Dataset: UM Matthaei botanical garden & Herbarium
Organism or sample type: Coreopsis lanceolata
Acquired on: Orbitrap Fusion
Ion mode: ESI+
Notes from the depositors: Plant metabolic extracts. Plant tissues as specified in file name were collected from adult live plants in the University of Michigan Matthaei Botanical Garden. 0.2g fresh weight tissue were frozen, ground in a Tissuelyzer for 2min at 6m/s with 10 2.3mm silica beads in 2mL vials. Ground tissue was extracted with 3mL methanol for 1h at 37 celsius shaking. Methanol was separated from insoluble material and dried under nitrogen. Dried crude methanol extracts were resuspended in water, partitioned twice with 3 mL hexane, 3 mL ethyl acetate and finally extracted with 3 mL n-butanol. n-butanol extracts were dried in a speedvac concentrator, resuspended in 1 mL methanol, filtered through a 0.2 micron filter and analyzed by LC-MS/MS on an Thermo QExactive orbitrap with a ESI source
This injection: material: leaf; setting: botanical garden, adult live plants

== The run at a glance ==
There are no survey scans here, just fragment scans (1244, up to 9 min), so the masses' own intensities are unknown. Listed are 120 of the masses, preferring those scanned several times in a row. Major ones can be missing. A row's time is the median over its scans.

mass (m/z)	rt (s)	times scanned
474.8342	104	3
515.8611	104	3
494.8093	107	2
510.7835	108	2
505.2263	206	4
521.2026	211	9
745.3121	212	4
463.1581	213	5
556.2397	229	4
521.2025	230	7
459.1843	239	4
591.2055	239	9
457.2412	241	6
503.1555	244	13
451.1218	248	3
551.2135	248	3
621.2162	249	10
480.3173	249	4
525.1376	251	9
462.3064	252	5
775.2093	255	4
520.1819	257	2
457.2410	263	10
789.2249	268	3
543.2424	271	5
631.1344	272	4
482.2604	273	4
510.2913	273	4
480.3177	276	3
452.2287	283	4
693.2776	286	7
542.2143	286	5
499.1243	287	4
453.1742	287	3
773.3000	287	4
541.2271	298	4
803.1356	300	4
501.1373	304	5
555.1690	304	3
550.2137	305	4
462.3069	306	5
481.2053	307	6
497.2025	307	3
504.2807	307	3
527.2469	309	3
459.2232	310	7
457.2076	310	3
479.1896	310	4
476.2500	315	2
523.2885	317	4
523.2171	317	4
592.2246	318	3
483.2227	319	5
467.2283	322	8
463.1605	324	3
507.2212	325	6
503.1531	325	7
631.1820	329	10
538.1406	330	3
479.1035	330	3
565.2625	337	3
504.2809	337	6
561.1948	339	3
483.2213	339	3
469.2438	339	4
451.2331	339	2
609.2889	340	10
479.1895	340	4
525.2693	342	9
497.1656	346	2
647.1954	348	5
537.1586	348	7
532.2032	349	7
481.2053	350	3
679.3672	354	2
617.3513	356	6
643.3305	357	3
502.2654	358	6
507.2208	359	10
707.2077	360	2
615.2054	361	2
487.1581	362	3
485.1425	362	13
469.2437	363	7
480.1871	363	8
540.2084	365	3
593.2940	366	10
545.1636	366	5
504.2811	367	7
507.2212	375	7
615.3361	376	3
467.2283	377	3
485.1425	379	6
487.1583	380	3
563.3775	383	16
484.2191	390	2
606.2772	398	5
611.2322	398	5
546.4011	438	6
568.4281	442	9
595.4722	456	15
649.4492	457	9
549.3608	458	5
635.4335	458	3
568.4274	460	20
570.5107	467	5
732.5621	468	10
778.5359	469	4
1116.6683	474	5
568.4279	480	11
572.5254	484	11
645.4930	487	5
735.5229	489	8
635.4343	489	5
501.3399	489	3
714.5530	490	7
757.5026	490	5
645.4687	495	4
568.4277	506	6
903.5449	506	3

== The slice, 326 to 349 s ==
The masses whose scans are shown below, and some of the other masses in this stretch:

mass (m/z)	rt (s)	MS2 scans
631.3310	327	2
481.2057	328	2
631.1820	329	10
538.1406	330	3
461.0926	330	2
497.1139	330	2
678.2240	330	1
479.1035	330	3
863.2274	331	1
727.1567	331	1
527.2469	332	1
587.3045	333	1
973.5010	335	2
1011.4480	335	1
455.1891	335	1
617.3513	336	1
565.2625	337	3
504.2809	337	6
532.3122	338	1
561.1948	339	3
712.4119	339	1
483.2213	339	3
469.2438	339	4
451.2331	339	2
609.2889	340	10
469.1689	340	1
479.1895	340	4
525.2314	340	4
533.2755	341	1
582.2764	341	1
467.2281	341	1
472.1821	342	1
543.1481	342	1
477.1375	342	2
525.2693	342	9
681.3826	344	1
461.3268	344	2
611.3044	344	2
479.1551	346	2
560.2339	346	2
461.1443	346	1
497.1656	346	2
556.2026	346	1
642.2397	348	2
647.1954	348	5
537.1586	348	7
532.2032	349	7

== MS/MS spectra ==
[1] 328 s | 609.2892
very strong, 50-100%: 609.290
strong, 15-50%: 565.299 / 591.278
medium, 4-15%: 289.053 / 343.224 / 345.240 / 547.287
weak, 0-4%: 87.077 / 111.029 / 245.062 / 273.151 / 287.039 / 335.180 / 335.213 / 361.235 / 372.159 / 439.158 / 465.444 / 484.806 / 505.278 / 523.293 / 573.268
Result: Likely formula C29H46O12 ([M+Na]+, ion C29H46NaO12+). (p = 0.97). Likely class: Prenol lipids.
Peak assignments:
609.290 C29H46NaO12+ precursor
591.278 C29H44NaO11+ loss of H2O
565.299 C28H46NaO10+ loss of CO2
547.287 C28H44NaO9+ loss of CH2O3
523.293 C28H43O9+ loss of CH3NaO3
361.235 C20H34NaO4+
345.240 C20H34NaO3+
343.224 C20H32NaO3+
289.053 C9H14NaO9+
245.062 C8H14NaO7+

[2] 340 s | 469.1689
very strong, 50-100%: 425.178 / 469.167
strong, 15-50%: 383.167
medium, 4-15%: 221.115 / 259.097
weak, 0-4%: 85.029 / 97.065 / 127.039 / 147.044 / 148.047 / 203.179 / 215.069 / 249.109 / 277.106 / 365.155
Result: Likely formula C20H30O11 ([M+Na]+, ion C20H30NaO11+). This scan alone may not settle the call. (p = 0.80).
Peak assignments:
469.167 C20H30NaO11+ precursor
425.178 C19H30NaO9+ loss of CO2
383.167 C17H28NaO8+ loss of C3H2O3
221.115 C11H18NaO3+
203.179 C15H23+
147.044 C9H7O2+

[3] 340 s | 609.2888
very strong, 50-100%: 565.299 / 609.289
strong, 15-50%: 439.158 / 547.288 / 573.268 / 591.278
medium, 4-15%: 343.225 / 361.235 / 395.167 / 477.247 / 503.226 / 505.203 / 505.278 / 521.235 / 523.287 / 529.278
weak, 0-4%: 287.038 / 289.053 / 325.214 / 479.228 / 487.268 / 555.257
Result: Likely formula C29H46O12 ([M+Na]+, ion C29H46NaO12+). (p = 0.97).
Peak assignments:
609.289 C29H46NaO12+ precursor
591.278 C29H44NaO11+ loss of H2O
565.299 C28H46NaO10+ loss of CO2
547.288 C28H44NaO9+ loss of CH2O3
529.278 C28H42NaO8+ loss of CH4O4
523.287 C26H44NaO9+ loss of C3H2O3
521.235 C25H38NaO10+ loss of C4H8O2
505.278 C26H42NaO8+
505.203 C24H34NaO10+
503.226 C25H36NaO9+
477.247 C24H38NaO8+
439.158 C19H28NaO10+
395.167 C18H28NaO8+
361.235 C20H34NaO4+
343.225 C20H32NaO3+
289.053 C9H14NaO9+
287.038 C9H12NaO9+

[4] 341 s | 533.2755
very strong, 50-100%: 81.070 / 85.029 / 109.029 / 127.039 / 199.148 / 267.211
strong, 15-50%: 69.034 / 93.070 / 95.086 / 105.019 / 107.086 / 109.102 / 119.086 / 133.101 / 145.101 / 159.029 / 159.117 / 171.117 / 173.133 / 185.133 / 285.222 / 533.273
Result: The ion is C29H41O9+. (p = 0.97).
Peak assignments:
533.273 C29H41O9+ precursor
285.222 C20H29O+
267.211 C20H27+
199.148 C15H19+
185.133 C14H17+
173.133 C13H17+
171.117 C13H15+
159.117 C12H15+
159.029 C6H7O5+
145.101 C11H13+
133.101 C10H13+
127.039 C6H7O3+
119.086 C9H11+
109.102 C8H13+
109.029 C6H5O2+
107.086 C8H11+
105.019 C3H5O4+
95.086 C7H11+
93.070 C7H9+
85.029 C4H5O2+
81.070 C6H9+
69.034 C4H5O+

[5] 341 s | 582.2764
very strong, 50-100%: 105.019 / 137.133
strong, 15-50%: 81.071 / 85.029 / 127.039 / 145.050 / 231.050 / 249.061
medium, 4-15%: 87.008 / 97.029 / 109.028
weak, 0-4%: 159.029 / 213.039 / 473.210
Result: Likely formula C25H40O14 ([M+NH4]+, ion C25H44NO14+). (p = 0.98).
Peak assignments:
249.061 C9H13O8+
231.050 C9H11O7+
145.050 C6H9O4+
137.133 C10H17+
127.039 C6H7O3+
109.028 C6H5O2+
105.019 C3H5O4+
97.029 C5H5O2+
87.008 C3H3O3+
85.029 C4H5O2+
81.071 C6H9+

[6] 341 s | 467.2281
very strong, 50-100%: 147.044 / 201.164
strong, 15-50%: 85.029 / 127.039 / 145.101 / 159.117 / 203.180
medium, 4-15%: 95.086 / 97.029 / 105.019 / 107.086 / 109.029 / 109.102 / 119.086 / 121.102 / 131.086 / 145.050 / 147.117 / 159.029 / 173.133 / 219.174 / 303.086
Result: Tentative composition C24H35O9+. This scan alone may not settle the call. (p = 0.81).
Peak assignments:
219.174 C15H23O+
203.180 C15H23+
201.164 C15H21+
173.133 C13H17+
159.117 C12H15+
159.029 C6H7O5+
147.117 C11H15+
147.044 C9H7O2+
145.101 C11H13+
145.050 C6H9O4+
131.086 C10H11+
127.039 C6H7O3+
121.102 C9H13+
119.086 C9H11+
109.102 C8H13+
109.029 C6H5O2+
107.086 C8H11+
105.019 C3H5O4+
97.029 C5H5O2+
95.086 C7H11+
85.029 C4H5O2+

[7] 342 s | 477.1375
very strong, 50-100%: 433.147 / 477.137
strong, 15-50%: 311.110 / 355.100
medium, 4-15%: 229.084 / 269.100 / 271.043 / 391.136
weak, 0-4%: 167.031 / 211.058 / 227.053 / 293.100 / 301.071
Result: Likely formula C21H26O11 ([M+Na]+, ion C21H26NaO11+). (p = 0.98).
Ranked candidates for C21H26O11 [M+Na]+:
0.15 CC(=CCOC(=O)c1ccccc1)COC1OC(COC(=O)CC(=O)O)C(O)C(O)C1O (in silico)
0.85 not listed
Peak assignments:
477.137 C21H26NaO11+ precursor
433.147 C20H26NaO9+ loss of CO2
391.136 C18H24NaO8+ loss of C3H2O3
355.100 C14H20NaO9+
311.110 C13H20NaO7+
271.043 C9H12NaO8+
269.100 C11H18NaO6+
229.084 C12H14NaO3+
227.053 C8H12NaO6+

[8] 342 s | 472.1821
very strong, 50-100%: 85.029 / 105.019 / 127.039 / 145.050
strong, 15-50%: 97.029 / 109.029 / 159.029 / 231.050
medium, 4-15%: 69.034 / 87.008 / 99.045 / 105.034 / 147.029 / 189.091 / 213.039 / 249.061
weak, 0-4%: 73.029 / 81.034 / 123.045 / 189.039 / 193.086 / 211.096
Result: Elutes with scan 7, and the two masses fit one molecule, C21H26O11, as [M+Na]+ there and [M+NH4]+ here. So this ion is probably C21H30NO11+.
Peak assignments:
249.061 C9H13O8+
231.050 C9H11O7+
213.039 C9H9O6+
189.091 C12H13O2+
159.029 C6H7O5+
147.029 C5H7O5+
145.050 C6H9O4+
127.039 C6H7O3+
109.029 C6H5O2+
105.034 C7H5O+
105.019 C3H5O4+
99.045 C5H7O2+
97.029 C5H5O2+
87.008 C3H3O3+
85.029 C4H5O2+
69.034 C4H5O+

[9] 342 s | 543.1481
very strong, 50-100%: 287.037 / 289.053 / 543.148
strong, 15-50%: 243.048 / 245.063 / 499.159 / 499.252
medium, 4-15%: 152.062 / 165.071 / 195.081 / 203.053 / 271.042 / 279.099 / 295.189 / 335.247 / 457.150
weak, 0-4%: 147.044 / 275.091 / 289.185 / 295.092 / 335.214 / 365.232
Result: Tentative composition C25H28NaO12+. This scan alone may not settle the call. (p = 0.73).
Peak assignments:
543.148 C25H28NaO12+ precursor
499.159 C24H28NaO10+ loss of CO2
457.150 C24H25O9+ loss of CH3NaO3
289.053 C9H14NaO9+
287.037 C9H12NaO9+
279.099 C16H16NaO3+
271.042 C9H12NaO8+
245.063 C8H14NaO7+
243.048 C8H12NaO7+
203.053 C6H12NaO6+
195.081 C14H11O+
165.071 C13H9+

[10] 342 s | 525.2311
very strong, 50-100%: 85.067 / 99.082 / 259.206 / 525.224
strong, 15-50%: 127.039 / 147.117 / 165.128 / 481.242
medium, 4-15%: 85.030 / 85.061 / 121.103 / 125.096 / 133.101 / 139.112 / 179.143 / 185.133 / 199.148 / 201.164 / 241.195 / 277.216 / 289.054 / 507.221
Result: Neutral losses: H2O to 507.221, CO2 to 481.242. Low-mass fragments fit 147.117 C11H15+, 139.112 C9H15O+, 133.101 C10H13+, 127.039 C6H7O3+, 125.096 C8H13O+.

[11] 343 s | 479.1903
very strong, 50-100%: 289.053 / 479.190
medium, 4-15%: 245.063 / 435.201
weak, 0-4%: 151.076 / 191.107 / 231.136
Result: Likely formula C22H32O10 ([M+Na]+, ion C22H32NaO10+). (p = 0.98).
Ranked candidates for C22H32O10 [M+Na]+:
0.16 CC1=CC(=O)CC(C)(C)C1C=CC(C)OC1OC(COC(=O)CC(=O)O)C(O)C(O)C1O (in silico)
0.03 CC(=O)C=CC1C(C)=CC(OC2OC(COC(=O)CC(=O)O)C(O)C(O)C2O)CC1(C)C (in silico)
0.81 not listed
Peak assignments:
479.190 C22H32NaO10+ precursor
435.201 C21H32NaO8+ loss of CO2
289.053 C9H14NaO9+
245.063 C8H14NaO7+

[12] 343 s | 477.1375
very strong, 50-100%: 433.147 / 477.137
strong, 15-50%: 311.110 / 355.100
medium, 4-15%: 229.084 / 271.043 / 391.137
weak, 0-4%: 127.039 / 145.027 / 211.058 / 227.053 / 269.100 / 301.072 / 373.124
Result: Likely formula C21H26O11 ([M+Na]+, ion C21H26NaO11+). (p = 0.98).
Ranked candidates for C21H26O11 [M+Na]+:
0.15 CC(=CCOC(=O)c1ccccc1)COC1OC(COC(=O)CC(=O)O)C(O)C(O)C1O (in silico)
0.85 not listed
Peak assignments:
477.137 C21H26NaO11+ precursor
433.147 C20H26NaO9+ loss of CO2
391.137 C18H24NaO8+ loss of C3H2O3
355.100 C14H20NaO9+
311.110 C13H20NaO7+
301.072 C16H13O6+
271.043 C9H12NaO8+
269.100 C11H18NaO6+
229.084 C12H14NaO3+
227.053 C8H12NaO6+
211.058 C8H12NaO5+

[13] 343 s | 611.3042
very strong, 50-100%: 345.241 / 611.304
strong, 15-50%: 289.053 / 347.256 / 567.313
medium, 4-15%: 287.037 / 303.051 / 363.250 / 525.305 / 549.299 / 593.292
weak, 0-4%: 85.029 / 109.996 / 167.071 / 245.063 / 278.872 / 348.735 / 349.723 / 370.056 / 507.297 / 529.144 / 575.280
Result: Likely formula C29H48O12 ([M+Na]+, ion C29H48NaO12+). (p = 0.96). Likely class: Prenol lipids.
Peak assignments:
611.304 C29H48NaO12+ precursor
593.292 C29H46NaO11+ loss of H2O
567.313 C28H48NaO10+ loss of CO2
525.305 C26H46NaO9+ loss of C3H2O3
363.250 C20H36NaO4+
347.256 C20H36NaO3+
345.241 C20H34NaO3+
303.051 C15H11O7+
289.053 C9H14NaO9+
287.037 C9H12NaO9+
245.063 C8H14NaO7+

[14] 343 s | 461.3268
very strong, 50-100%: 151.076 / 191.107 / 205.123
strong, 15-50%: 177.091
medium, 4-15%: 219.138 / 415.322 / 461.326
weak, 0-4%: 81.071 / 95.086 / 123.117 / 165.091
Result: The ion is C28H45O5+. (p = 1.00).
Peak assignments:
461.326 C28H45O5+ precursor
415.322 C27H43O3+ loss of CH2O2
219.138 C14H19O2+
205.123 C13H17O2+
191.107 C12H15O2+
177.091 C11H13O2+
151.076 C9H11O2+

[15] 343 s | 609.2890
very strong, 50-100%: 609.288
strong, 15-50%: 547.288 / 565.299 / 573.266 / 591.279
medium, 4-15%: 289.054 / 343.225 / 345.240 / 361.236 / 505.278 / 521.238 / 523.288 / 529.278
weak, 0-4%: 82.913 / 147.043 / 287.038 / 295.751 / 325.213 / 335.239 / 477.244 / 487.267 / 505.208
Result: Likely formula C29H46O12 ([M+Na]+, ion C29H46NaO12+). (p = 0.98).
Peak assignments:
609.288 C29H46NaO12+ precursor
591.279 C29H44NaO11+ loss of H2O
565.299 C28H46NaO10+ loss of CO2
547.288 C28H44NaO9+ loss of CH2O3
529.278 C28H42NaO8+ loss of CH4O4
523.288 C26H44NaO9+ loss of C3H2O3
487.267 C26H40NaO7+
477.244 C24H38NaO8+
361.236 C20H34NaO4+
345.240 C20H34NaO3+
343.225 C20H32NaO3+
325.213 C20H30NaO2+
289.054 C9H14NaO9+
287.038 C9H12NaO9+

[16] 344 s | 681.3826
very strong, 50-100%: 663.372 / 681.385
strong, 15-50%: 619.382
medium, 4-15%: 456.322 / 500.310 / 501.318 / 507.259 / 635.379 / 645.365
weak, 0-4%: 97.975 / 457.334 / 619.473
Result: Tentative composition C34H58NaO12+. (p = 0.66).
Peak assignments:
681.385 C34H58NaO12+ precursor
663.372 C34H56NaO11+ loss of H2O
635.379 C33H56NaO10+ loss of CH2O2
619.382 C33H56NaO9+ loss of CH2O3
507.259 C25H40NaO9+
501.318 C28H46NaO6+

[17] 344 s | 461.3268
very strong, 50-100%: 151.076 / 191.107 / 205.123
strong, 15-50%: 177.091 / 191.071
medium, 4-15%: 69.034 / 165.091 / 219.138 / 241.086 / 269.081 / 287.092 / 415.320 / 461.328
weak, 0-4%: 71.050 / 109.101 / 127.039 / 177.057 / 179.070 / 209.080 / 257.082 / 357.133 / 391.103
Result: The ion is C28H45O5+. (p = 1.00).
Peak assignments:
461.328 C28H45O5+ precursor
415.320 C27H43O3+ loss of CH2O2
241.086 C15H13O3+
219.138 C14H19O2+
205.123 C13H17O2+
191.107 C12H15O2+
191.071 C11H11O3+
177.091 C11H13O2+
165.091 C10H13O2+
151.076 C9H11O2+
69.034 C4H5O+

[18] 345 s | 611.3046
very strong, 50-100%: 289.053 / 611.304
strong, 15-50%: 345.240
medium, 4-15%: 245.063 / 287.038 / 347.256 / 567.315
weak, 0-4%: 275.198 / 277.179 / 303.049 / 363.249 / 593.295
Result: Likely formula C29H48O12 ([M+Na]+, ion C29H48NaO12+). (p = 0.97). Likely class: Prenol lipids.
Peak assignments:
611.304 C29H48NaO12+ precursor
567.315 C28H48NaO10+ loss of CO2
347.256 C20H36NaO3+
345.240 C20H34NaO3+
289.053 C9H14NaO9+
287.038 C9H12NaO9+
245.063 C8H14NaO7+

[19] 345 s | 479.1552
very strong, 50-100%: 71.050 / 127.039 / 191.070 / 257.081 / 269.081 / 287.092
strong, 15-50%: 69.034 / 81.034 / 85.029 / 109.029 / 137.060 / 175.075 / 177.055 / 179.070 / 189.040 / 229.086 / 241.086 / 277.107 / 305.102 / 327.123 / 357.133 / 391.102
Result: Tentative composition C23H27O11+. (p = 0.83).
Peak assignments:
391.102 C19H19O9+ loss of C4H8O2
357.133 C20H21O6+
327.123 C19H19O5+
305.102 C16H17O6+
287.092 C16H15O5+
277.107 C15H17O5+
269.081 C16H13O4+
257.081 C15H13O4+
241.086 C15H13O3+
229.086 C14H13O3+
191.070 C11H11O3+
189.040 C7H9O6+
179.070 C10H11O3+
177.055 C10H9O3+
175.075 C11H11O2+
137.060 C8H9O2+
127.039 C6H7O3+
109.029 C6H5O2+
85.029 C4H5O2+
81.034 C5H5O+
71.050 C4H7O+
69.034 C4H5O+

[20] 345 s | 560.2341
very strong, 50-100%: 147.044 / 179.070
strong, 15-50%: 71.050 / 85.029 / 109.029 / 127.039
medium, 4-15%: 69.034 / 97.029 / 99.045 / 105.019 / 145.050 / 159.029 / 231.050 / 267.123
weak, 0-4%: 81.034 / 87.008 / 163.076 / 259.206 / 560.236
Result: Likely formula C25H34O13 ([M+NH4]+, ion C25H38NO13+). (p = 0.98).
Peak assignments:
560.236 C25H38NO13+ precursor
267.123 C14H19O5+
231.050 C9H11O7+
179.070 C10H11O3+
159.029 C6H7O5+
147.044 C9H7O2+
145.050 C6H9O4+
127.039 C6H7O3+
109.029 C6H5O2+
105.019 C3H5O4+
99.045 C5H7O2+
97.029 C5H5O2+
85.029 C4H5O2+
71.050 C4H7O+
69.034 C4H5O+

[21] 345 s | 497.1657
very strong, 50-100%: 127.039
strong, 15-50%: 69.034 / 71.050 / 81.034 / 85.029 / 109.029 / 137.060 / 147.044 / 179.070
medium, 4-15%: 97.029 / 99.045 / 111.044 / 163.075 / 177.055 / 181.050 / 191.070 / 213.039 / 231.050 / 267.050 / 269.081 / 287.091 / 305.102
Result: The ion is C23H29O12+. (p = 0.97).
Peak assignments:
305.102 C16H17O6+
287.091 C16H15O5+
269.081 C16H13O4+
267.050 C12H11O7+
231.050 C9H11O7+
213.039 C9H9O6+
191.070 C11H11O3+
181.050 C9H9O4+
179.070 C10H11O3+
177.055 C10H9O3+
163.075 C10H11O2+
147.044 C9H7O2+
137.060 C8H9O2+
127.039 C6H7O3+
111.044 C6H7O2+
109.029 C6H5O2+
99.045 C5H7O2+
97.029 C5H5O2+
85.029 C4H5O2+
81.034 C5H5O+
71.050 C4H7O+
69.034 C4H5O+

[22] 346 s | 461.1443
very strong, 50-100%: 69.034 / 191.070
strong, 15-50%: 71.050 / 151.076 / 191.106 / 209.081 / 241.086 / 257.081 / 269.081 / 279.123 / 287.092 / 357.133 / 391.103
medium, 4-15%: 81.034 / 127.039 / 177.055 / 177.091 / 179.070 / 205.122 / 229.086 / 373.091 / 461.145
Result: Tentative composition C23H25O10+. (p = 0.81).
Peak assignments:
461.145 C23H25O10+ precursor
391.103 C19H19O9+ loss of C4H6O
373.091 C19H17O8+ loss of C4H8O2
357.133 C20H21O6+
287.092 C16H15O5+
279.123 C15H19O5+
269.081 C16H13O4+
257.081 C15H13O4+
241.086 C15H13O3+
229.086 C14H13O3+
209.081 C11H13O4+
205.122 C13H17O2+
191.106 C12H15O2+
191.070 C11H11O3+
179.070 C10H11O3+
177.091 C11H13O2+
177.055 C10H9O3+
151.076 C9H11O2+
127.039 C6H7O3+
81.034 C5H5O+
71.050 C4H7O+
69.034 C4H5O+

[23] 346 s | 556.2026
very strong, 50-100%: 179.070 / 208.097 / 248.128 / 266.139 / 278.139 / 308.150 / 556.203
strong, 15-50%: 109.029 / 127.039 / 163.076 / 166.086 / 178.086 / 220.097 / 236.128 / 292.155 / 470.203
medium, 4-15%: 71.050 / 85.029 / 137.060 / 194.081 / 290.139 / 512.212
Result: The ion is C25H34NO13+. This scan alone may not settle the call. (p = 0.94).
Peak assignments:
556.203 C25H34NO13+ precursor
512.212 C24H34NO11+ loss of CO2
470.203 C22H32NO10+ loss of C3H2O3
308.150 C16H22NO5+
292.155 C16H22NO4+
290.139 C16H20NO4+
278.139 C15H20NO4+
266.139 C14H20NO4+
248.128 C14H18NO3+
236.128 C13H18NO3+
220.097 C12H14NO3+
208.097 C11H14NO3+
194.081 C10H12NO3+
179.070 C10H11O3+
178.086 C10H12NO2+
166.086 C9H12NO2+
163.076 C10H11O2+
137.060 C8H9O2+
127.039 C6H7O3+
109.029 C6H5O2+
85.029 C4H5O2+
71.050 C4H7O+

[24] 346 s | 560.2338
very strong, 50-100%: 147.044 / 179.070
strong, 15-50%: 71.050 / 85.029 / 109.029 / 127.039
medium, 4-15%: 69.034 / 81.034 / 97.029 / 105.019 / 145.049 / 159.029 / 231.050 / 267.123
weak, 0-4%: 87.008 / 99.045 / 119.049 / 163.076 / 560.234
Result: Likely formula C25H34O13 ([M+NH4]+, ion C25H38NO13+). (p = 0.98).
Peak assignments:
560.234 C25H38NO13+ precursor
267.123 C14H19O5+
231.050 C9H11O7+
179.070 C10H11O3+
159.029 C6H7O5+
147.044 C9H7O2+
145.049 C6H9O4+
127.039 C6H7O3+
109.029 C6H5O2+
105.019 C3H5O4+
97.029 C5H5O2+
85.029 C4H5O2+
81.034 C5H5O+
71.050 C4H7O+
69.034 C4H5O+

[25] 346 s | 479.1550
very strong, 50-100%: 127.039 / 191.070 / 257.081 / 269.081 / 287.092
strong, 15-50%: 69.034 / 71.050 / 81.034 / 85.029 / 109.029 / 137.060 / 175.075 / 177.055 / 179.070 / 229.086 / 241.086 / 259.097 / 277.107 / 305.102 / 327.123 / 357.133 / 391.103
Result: Tentative composition C23H27O11+. (p = 0.83).
Peak assignments:
391.103 C19H19O9+ loss of C4H8O2
357.133 C20H21O6+
327.123 C19H19O5+
305.102 C16H17O6+
287.092 C16H15O5+
277.107 C15H17O5+
269.081 C16H13O4+
259.097 C15H15O4+
257.081 C15H13O4+
241.086 C15H13O3+
229.086 C14H13O3+
191.070 C11H11O3+
179.070 C10H11O3+
177.055 C10H9O3+
175.075 C11H11O2+
137.060 C8H9O2+
127.039 C6H7O3+
109.029 C6H5O2+
85.029 C4H5O2+
81.034 C5H5O+
71.050 C4H7O+
69.034 C4H5O+

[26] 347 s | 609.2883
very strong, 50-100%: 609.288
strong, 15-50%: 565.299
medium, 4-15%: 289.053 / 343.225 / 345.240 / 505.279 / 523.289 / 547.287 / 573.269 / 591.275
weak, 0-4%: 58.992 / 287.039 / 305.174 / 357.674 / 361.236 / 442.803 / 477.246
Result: Likely formula C29H46O12 ([M+Na]+, ion C29H46NaO12+). (p = 0.97).
Peak assignments:
609.288 C29H46NaO12+ precursor
565.299 C28H46NaO10+ loss of CO2
547.287 C28H44NaO9+ loss of CH2O3
523.289 C26H44NaO9+ loss of C3H2O3
477.246 C24H38NaO8+
361.236 C20H34NaO4+
345.240 C20H34NaO3+
343.225 C20H32NaO3+
289.053 C9H14NaO9+
287.039 C9H12NaO9+

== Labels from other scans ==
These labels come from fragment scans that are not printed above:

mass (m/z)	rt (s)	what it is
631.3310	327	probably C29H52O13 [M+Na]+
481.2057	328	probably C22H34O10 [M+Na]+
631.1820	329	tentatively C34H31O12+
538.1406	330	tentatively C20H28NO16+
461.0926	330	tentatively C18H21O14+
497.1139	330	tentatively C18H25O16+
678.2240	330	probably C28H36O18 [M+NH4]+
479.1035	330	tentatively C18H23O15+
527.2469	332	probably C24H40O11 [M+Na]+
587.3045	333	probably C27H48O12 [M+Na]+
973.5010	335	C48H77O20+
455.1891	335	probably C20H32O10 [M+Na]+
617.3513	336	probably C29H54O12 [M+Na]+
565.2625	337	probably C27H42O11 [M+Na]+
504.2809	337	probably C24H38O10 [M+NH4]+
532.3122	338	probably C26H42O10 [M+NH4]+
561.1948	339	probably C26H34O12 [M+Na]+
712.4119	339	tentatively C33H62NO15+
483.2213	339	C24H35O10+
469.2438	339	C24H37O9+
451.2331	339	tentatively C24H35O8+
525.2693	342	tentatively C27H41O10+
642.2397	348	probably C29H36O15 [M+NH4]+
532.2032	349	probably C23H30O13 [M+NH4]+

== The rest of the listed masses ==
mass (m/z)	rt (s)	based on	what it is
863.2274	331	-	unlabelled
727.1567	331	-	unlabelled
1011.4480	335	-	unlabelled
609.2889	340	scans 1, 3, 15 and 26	probably C29H46O12 [M+Na]+
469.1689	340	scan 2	probably C20H30O11 [M+Na]+
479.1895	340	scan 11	probably C22H32O10 [M+Na]+
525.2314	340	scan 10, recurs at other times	unlabelled (perhaps background, or a peak's tail)
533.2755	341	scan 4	C29H41O9+
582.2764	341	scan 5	probably C25H40O14 [M+NH4]+
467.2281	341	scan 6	tentatively C24H35O9+
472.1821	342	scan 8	probably C21H26O11 [M+NH4]+
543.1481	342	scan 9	tentatively C25H28NaO12+
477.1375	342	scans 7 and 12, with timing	probably [M+Na]+ of the molecule that gives 472.1821 (C21H26O11)
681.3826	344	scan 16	tentatively C34H58NaO12+
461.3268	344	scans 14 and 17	C28H45O5+
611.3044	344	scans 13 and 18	probably C29H48O12 [M+Na]+
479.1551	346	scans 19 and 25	tentatively C23H27O11+
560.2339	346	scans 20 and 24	probably C25H34O13 [M+NH4]+
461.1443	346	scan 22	tentatively C23H25O10+
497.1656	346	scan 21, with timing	probably [M+H-H2O]+ of the molecule that gives 532.2032 (C23H30O13)
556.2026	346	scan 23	probably C25H34NO13+
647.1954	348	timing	probably [M+Na]+ of the molecule that gives 642.2397 (C29H36O15)
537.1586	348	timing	probably [M+Na]+ of the molecule that gives 532.2032 (C23H30O13)

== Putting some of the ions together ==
- At 342 s, 2 masses probably come from one molecule, C21H26O11: 472.1821 [M+NH4]+ and 477.1375 [M+Na]+.
- At 348 s, 2 masses probably come from one molecule, C29H36O15: 642.2397 [M+NH4]+ and 647.1954 [M+Na]+.
- At 349 s, 3 masses probably come from one molecule, C23H30O13: 532.2032 [M+NH4]+, 537.1586 [M+Na]+ and 497.1656 [M+H-H2O]+.